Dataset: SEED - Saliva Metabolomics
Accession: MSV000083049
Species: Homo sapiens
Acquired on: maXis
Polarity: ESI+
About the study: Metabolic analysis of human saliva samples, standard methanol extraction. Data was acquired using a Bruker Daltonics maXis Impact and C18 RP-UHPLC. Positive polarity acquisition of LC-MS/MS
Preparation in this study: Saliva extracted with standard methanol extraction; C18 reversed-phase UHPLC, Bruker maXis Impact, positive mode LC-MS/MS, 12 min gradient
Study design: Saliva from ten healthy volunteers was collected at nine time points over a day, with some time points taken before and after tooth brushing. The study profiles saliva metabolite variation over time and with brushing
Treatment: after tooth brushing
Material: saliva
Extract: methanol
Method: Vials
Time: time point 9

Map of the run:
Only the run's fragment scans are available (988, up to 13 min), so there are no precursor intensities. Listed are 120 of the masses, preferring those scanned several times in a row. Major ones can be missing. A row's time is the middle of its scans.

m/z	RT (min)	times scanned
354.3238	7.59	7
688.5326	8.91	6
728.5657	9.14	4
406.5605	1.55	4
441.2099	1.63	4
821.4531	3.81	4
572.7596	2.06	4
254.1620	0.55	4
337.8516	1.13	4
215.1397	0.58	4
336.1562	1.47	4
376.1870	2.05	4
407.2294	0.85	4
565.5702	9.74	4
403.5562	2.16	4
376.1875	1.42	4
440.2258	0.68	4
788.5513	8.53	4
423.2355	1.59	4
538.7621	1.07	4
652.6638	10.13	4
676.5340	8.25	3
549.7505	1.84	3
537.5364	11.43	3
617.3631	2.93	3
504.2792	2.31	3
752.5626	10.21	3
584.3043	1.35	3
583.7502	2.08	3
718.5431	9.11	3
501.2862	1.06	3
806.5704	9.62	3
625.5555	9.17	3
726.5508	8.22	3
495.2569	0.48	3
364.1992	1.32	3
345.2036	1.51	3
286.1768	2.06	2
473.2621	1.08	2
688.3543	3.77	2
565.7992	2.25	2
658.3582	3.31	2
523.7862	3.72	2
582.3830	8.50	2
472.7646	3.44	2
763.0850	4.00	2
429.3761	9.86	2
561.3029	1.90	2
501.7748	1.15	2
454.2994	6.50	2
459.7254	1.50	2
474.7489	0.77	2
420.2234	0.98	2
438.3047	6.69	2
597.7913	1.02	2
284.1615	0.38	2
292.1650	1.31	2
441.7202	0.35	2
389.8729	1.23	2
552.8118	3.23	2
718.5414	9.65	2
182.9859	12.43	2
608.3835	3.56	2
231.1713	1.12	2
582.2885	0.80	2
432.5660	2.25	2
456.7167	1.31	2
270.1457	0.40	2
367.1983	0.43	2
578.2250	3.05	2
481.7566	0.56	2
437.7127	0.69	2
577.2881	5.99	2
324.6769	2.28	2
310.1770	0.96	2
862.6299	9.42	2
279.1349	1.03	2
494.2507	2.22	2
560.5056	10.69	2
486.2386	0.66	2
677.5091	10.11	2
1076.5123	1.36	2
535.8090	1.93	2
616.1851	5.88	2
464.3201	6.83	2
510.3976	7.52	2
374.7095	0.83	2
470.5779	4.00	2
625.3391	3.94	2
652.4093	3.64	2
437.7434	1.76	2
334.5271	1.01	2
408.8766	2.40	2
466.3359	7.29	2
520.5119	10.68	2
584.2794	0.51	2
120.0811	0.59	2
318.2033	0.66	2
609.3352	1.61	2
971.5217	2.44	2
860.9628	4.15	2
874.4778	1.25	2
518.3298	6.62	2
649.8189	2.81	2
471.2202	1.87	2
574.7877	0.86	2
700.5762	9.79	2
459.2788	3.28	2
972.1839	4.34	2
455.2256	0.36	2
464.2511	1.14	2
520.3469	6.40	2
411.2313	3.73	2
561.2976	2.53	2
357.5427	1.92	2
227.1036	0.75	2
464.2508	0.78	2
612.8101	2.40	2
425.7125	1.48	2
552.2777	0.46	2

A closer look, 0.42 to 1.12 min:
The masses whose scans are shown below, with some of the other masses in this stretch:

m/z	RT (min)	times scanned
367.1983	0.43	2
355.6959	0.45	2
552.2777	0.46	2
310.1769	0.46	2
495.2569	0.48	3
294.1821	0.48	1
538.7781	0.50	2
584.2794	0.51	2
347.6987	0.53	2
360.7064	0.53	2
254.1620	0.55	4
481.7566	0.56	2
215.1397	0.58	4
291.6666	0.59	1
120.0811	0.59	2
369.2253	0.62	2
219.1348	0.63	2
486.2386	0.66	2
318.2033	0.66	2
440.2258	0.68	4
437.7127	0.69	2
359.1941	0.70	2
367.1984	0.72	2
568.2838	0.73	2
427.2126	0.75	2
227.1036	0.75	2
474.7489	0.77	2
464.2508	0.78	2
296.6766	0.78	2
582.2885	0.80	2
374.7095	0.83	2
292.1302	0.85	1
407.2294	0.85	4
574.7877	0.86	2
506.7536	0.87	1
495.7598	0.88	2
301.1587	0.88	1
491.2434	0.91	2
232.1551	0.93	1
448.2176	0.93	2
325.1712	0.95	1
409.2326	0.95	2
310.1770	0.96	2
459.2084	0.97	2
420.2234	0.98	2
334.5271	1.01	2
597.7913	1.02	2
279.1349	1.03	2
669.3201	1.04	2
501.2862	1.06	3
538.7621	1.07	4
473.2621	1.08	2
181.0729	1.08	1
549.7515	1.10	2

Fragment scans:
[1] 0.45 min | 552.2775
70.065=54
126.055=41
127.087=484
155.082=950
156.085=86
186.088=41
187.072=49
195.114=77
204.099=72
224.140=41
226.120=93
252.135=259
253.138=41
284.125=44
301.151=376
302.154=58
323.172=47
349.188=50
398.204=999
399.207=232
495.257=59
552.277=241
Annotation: Ion C24H38N7O8+, likely [M+H]+ of C24H37N7O8; structure open. Confidence 0.98. Likely class: Polypeptides.
Fragment ions:
70.065 = C4H8N+
126.055 = C6H8NO2+
127.087 = C6H11N2O+
186.088 = C7H12N3O3+
195.114 = C10H15N2O2+
224.140 = C11H18N3O2+
226.120 = C10H16N3O3+
252.135 = C12H18N3O3+
301.151 = C12H21N4O5+
495.257 = C22H35N6O7+ loss of C2H3NO
552.277 = C24H38N7O8+ (precursor)
Ranked candidates for C24H37N7O8 [M+H]+:
NCC(=O)N1CCCC1C(=O)N1CCCC1C(=O)N1CCCC1C(=O)NC(CCC(N)=O)C(=O)NCC(=O)O (in silico): 0.22
something else: 0.78

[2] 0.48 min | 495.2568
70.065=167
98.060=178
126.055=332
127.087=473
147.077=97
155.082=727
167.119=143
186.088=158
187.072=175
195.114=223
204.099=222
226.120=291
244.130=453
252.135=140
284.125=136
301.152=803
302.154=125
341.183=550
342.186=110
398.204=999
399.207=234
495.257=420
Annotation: Ion C22H35N6O7+, likely [M+H]+ of C22H34N6O7; structure open. Confidence 0.99. Likely class: Polypeptides.
Fragment ions:
70.065 = C4H8N+
98.060 = C5H8NO+
126.055 = C6H8NO2+
127.087 = C6H11N2O+
147.077 = C5H11N2O3+
167.119 = C9H15N2O+
186.088 = C7H12N3O3+
195.114 = C10H15N2O2+
204.099 = C7H14N3O4+
226.120 = C10H16N3O3+
244.130 = C10H18N3O4+
252.135 = C12H18N3O3+
284.125 = C12H18N3O5+
301.152 = C12H21N4O5+ loss of C10H14N2O2
398.204 = C17H28N5O6+ loss of C5H7NO
495.257 = C22H35N6O7+ (precursor)

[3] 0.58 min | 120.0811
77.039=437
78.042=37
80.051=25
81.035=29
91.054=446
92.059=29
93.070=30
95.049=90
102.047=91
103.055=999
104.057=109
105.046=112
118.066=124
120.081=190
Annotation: Composition C8H10N+; not identified further. Confidence 1.00.
Fragment ions:
77.039 = C6H5+ loss of C2H5N
91.054 = C7H7+ loss of CH3N
103.055 = C8H7+ loss of NH3
120.081 = C8H10N+ (precursor)

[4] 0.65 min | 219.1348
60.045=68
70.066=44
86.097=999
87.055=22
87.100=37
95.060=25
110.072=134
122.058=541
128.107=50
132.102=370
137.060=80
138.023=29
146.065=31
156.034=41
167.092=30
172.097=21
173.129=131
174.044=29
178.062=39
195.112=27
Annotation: Ion C9H19N2O4+, likely [M+H]+ of C9H18N2O4; structure open. Confidence 0.96. Likely class: Carboxylic acids and derivatives.
Fragment ions:
60.045 = C2H6NO+ loss of C7H13NO3
70.066 = C4H8N+ loss of C5H11NO4
86.097 = C5H12N+ loss of C4H7NO4
128.107 = C7H14NO+ loss of C2H5NO3
132.102 = C6H14NO2+ loss of C3H5NO2
137.060 = C8H9O2+
173.129 = C8H17N2O2+ loss of CH2O2
Ranked candidates for C9H18N2O4 [M+H]+:
Serylleucine, CC(C)CC(NC(=O)C(N)CO)C(=O)O: 0.17
something else: 0.83

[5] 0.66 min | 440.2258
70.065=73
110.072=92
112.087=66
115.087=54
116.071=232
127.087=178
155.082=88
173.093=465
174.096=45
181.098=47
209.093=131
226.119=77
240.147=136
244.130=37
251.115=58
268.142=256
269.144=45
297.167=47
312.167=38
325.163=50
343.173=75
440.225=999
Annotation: Ion C18H30N7O6+, likely [M+H]+ of C18H29N7O6; structure open. Confidence 0.97. Likely class: Polypeptides.
Fragment ions:
70.065 = C4H8N+
110.072 = C5H8N3+
112.087 = C5H10N3+
115.087 = C5H11N2O+
116.071 = C5H10NO2+
127.087 = C6H11N2O+
173.093 = C7H13N2O3+
181.098 = C9H13N2O2+
209.093 = C10H13N2O3+
226.119 = C10H16N3O3+
251.115 = C11H15N4O3+ loss of C7H15N3O3
268.142 = C11H18N5O3+ loss of C7H12N2O3
343.173 = C13H23N6O5+ loss of C5H7NO
440.225 = C18H30N7O6+ (precursor)
Ranked candidates for C18H29N7O6 [M+H]+:
N=C(N)NCCCC(NC(=O)C1CCC(=O)N1)C(=O)NCC(=O)N1CCCC1C(=O)O (in silico): 0.21
something else: 0.79

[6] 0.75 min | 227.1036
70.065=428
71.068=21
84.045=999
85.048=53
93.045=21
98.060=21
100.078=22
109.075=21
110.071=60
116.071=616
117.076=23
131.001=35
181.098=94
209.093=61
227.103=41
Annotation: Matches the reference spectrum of PyroGlu-Pro. Formula C10H14N2O4, ion [M+H]+, structure C(=O)(C1CCC(=O)N1)N1CCCC1C(=O)O. Compound class: Carboxylic acids and derivatives.
Fragment ions:
70.065 = C4H8N+ pyrrolinium (proline/pyrrolidine immonium)
84.045 = C4H6NO+ from *C1CCC(=O)N1
116.071 = C5H10NO2+ loss of C5H5NO2
181.098 = C9H13N2O2+ loss of CH2O2
209.093 = C10H13N2O3+ loss of H2O
227.103 = C10H15N2O4+ (precursor)

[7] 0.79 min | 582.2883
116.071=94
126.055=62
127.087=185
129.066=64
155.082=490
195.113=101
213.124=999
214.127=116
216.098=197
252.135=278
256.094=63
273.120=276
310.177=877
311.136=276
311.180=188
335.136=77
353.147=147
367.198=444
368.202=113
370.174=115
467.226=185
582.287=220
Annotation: Ion C25H40N7O9+, likely [M+H]+ of C25H39N7O9; structure open. Confidence 0.94.
Fragment ions:
116.071 = C5H10NO2+
126.055 = C6H8NO2+
127.087 = C6H11N2O+
129.066 = C5H9N2O2+
195.113 = C10H15N2O2+
213.124 = C10H17N2O3+
252.135 = C12H18N3O3+
353.147 = C15H21N4O6+
582.287 = C25H40N7O9+ (precursor)
Ranked candidates for C25H39N7O9 [M+H]+:
NC(=O)CCC(NC(=O)C(N)CO)C(=O)NCC(=O)N1CCCC1C(=O)N1CCCC1C(=O)N1CCCC1C(=O)O (in silico): 0.22
something else: 0.78

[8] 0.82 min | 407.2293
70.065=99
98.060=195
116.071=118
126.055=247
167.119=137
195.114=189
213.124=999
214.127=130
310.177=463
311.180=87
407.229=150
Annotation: Ion C20H31N4O5+, likely [M+H]+ of C20H30N4O5; structure open. Confidence 0.99.
Fragment ions:
70.065 = C4H8N+
98.060 = C5H8NO+
116.071 = C5H10NO2+
126.055 = C6H8NO2+
167.119 = C9H15N2O+
195.114 = C10H15N2O2+
213.124 = C10H17N2O3+ loss of C10H14N2O2
310.177 = C15H24N3O4+ loss of C5H7NO
407.229 = C20H31N4O5+ (precursor)
Ranked candidates for C20H30N4O5 [M+H]+:
O=C(O)C1CCCN1C(=O)C1CCCN1C(=O)C1CCCN1C(=O)C1CCCN1 (in silico): 0.22
O=C(OC(=O)C1CCCN1C(=O)C1CCCN1)C1CCCN1C(=O)C1CCCN1: 0.04
something else: 0.74

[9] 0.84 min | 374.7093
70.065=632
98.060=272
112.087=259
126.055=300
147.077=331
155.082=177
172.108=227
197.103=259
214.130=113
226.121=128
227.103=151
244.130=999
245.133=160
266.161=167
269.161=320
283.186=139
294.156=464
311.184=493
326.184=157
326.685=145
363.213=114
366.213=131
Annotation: Low-mass fragments fit 70.065 C4H8N+.

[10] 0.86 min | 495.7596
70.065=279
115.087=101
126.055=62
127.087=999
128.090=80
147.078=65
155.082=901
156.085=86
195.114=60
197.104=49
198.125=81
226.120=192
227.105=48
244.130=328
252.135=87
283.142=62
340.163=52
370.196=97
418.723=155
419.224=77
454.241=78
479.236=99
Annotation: Low-mass fragments fit 115.087 C5H11N2O+, 70.065 C4H8N+.

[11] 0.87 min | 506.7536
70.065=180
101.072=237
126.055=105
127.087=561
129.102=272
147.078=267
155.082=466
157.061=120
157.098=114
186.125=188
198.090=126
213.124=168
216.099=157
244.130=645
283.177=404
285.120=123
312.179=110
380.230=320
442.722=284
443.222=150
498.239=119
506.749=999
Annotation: Low-mass fragments fit 101.072 C4H9N2O+, 70.065 C4H8N+.

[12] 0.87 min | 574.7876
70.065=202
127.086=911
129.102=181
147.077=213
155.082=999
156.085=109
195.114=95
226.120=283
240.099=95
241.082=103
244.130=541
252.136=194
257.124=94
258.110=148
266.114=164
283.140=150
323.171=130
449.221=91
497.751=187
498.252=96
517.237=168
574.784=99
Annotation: Low-mass fragments fit 70.065 C4H8N+.

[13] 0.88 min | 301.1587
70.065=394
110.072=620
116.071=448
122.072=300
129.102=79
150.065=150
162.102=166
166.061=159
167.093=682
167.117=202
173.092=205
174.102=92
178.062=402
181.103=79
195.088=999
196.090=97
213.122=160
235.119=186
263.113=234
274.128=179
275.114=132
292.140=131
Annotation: Low-mass fragments fit 116.071 C5H10NO2+, 70.065 C4H8N+.

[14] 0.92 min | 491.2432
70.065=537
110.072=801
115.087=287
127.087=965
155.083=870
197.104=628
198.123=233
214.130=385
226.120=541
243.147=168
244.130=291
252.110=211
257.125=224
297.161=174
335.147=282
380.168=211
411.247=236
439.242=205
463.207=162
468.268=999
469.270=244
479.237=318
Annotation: Low-mass fragments fit 115.087 C5H11N2O+, 70.065 C4H8N+.

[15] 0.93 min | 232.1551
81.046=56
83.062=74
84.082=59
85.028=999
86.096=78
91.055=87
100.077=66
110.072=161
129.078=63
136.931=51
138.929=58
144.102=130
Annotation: Composition C11H22NO4+; not identified further. Confidence 1.00. Likely class: Fatty Acyls.
Fragment ions:
84.082 = C5H10N+ loss of C6H12O4
85.028 = C4H5O2+ loss of C7H17NO2
86.096 = C5H12N+ loss of C6H10O4
91.055 = C7H7+
100.077 = C5H10NO+ loss of C6H12O3
144.102 = C7H14NO2+ loss of C4H8O2

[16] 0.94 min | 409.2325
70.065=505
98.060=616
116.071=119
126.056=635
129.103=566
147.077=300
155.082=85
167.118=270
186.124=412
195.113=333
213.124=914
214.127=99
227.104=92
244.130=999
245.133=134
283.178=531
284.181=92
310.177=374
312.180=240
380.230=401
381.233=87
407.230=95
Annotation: Low-mass fragments fit 116.071 C5H10NO2+, 70.065 C4H8N+.

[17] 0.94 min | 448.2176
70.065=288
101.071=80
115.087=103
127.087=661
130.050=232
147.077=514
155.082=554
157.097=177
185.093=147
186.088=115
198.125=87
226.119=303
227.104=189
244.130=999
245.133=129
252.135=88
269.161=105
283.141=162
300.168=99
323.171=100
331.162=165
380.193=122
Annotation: Low-mass fragments fit 115.087 C5H11N2O+, 101.071 C4H9N2O+, 70.065 C4H8N+.

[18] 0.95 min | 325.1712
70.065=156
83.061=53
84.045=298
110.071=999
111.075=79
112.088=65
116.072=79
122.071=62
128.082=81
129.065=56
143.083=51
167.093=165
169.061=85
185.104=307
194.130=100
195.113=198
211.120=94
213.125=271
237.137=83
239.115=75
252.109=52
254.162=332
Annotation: Low-mass fragments fit 116.072 C5H10NO2+, 70.065 C4H8N+.

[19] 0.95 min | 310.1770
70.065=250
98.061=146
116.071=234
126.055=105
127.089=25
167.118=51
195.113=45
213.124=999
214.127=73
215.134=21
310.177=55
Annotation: [M+H]+ of C15H23N3O4; probably Pro-Pro-Pro, O=C(O)C1CCCN1C(=O)C1CCCN1C(=O)C1CCCN1 or a near isomer. Confidence 0.77. Likely class: Polypeptides.
Fragment ions:
70.065 = C4H8N+
98.061 = C5H8NO+
116.071 = C5H10NO2+ loss of C10H14N2O2
126.055 = C6H8NO2+ loss of C9H16N2O2
167.118 = C9H15N2O+ loss of C6H9NO3
195.113 = C10H15N2O2+ loss of C5H9NO2
213.124 = C10H17N2O3+ loss of C5H7NO
310.177 = C15H24N3O4+ (precursor)

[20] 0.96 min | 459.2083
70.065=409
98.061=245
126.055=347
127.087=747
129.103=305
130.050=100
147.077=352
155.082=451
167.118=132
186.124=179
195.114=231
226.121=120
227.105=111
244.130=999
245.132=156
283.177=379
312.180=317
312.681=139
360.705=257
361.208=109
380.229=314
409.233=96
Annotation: Mass differences fit C6H8O6 to 283.177. Low-mass fragments fit 70.065 C4H8N+.

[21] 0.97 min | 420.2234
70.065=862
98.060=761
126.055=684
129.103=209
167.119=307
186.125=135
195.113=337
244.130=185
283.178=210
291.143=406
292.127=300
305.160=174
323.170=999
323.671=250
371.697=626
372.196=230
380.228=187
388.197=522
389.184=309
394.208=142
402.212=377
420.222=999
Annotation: Mass differences fit H2O to 402.212, CH5N to 389.184, CH4O to 388.197. Low-mass fragments fit 70.065 C4H8N+.

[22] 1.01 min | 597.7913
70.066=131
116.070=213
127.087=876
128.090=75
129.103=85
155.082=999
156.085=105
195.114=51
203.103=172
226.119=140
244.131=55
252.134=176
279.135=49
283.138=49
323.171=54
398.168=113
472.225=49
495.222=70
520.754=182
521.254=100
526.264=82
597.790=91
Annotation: Low-mass fragments fit 116.070 C5H10NO2+, 70.066 C4H8N+.

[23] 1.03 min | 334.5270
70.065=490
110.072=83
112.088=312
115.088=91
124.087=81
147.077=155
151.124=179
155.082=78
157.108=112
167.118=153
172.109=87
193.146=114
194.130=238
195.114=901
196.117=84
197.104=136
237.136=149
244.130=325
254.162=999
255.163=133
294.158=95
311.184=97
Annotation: Low-mass fragments fit 115.088 C5H11N2O+, 70.065 C4H8N+.

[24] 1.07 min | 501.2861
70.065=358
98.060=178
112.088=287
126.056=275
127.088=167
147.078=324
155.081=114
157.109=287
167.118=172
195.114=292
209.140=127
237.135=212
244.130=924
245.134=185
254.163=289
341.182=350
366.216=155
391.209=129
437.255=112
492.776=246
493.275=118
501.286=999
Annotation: Low-mass fragments fit 70.065 C4H8N+.

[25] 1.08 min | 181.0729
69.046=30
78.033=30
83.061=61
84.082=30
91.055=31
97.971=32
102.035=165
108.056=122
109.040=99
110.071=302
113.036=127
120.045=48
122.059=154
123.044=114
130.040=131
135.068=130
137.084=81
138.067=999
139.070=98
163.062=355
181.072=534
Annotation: [M+H]+ of C7H8N4O2. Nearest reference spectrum Theobromine, Cn1cnc2c1c(=O)[nH]c(=O)n2C; the fit is partial, so an isomer is as likely. Compound class: Organoheterocyclic compounds > Imidazopyrimidines.
Fragment ions:
69.046 = C3H5N2+ loss of C4H4N2O2
83.061 = C4H7N2+ loss of C3H2N2O2
108.056 = C5H6N3+ loss of C2H3NO2
109.040 = C5H5N2O+ loss of C2H4N2O
110.071 = C5H8N3+ loss of C2HNO2
113.036 = C4H5N2O2+ loss of C3H4N2
135.068 = C6H7N4+ loss of CH2O2
137.084 = C6H9N4+ loss of CO2
138.067 = C6H8N3O+ loss of HNCO
163.062 = C7H7N4O+ loss of H2O
181.072 = C7H9N4O2+ (precursor)

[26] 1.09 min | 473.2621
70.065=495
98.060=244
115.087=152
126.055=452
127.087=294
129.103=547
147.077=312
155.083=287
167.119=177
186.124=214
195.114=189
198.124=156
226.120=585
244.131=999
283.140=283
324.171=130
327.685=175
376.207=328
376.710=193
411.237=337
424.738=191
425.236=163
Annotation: Low-mass fragments fit 115.087 C5H11N2O+, 70.065 C4H8N+.

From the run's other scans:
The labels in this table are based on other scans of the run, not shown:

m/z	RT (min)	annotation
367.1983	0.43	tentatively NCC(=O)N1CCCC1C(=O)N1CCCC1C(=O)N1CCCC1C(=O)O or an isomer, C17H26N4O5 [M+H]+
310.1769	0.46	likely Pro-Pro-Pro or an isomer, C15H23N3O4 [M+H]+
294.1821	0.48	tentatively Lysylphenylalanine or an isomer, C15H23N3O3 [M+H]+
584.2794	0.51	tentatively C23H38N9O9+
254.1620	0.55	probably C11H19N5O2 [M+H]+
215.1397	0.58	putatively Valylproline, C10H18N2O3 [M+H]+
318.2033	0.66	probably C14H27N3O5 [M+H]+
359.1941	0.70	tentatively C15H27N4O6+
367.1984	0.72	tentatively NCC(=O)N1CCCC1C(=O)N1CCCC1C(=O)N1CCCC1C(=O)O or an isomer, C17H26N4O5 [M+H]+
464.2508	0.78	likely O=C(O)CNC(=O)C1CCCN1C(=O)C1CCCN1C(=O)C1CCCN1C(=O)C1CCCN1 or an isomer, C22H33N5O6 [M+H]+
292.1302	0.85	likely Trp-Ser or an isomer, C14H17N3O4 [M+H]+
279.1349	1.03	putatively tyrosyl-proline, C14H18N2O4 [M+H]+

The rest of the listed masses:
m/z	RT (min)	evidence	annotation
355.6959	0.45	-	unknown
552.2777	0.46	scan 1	probably C24H37N7O8 [M+H]+
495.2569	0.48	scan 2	probably C22H34N6O7 [M+H]+
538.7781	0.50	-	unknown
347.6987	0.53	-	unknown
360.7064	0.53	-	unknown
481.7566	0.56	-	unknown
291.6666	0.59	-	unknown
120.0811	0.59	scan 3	C8H10N+
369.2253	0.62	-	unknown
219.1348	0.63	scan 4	probably C9H18N2O4 [M+H]+
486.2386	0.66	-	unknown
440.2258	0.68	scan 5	probably C18H29N7O6 [M+H]+
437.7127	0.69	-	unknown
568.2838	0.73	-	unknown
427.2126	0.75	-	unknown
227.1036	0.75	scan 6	putatively PyroGlu-Pro, C10H14N2O4 [M+H]+
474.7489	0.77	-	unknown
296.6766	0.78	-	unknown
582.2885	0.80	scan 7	probably C25H39N7O9 [M+H]+
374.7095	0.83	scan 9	unknown
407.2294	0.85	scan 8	probably C20H30N4O5 [M+H]+
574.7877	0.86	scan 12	unknown
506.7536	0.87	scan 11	unknown
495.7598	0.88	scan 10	unknown
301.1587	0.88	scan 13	unknown
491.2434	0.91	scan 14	unknown
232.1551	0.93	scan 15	C11H22NO4+
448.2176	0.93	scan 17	unknown
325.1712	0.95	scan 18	unknown
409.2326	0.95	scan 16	unknown
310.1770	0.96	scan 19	likely Pro-Pro-Pro or an isomer, C15H23N3O4 [M+H]+
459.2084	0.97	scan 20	unknown
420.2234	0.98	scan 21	unknown
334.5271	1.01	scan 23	unknown
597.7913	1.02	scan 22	unknown
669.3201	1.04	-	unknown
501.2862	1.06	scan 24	unknown
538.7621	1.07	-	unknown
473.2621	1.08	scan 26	unknown
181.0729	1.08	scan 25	tentatively Theobromine or an isomer, C7H8N4O2 [M+H]+
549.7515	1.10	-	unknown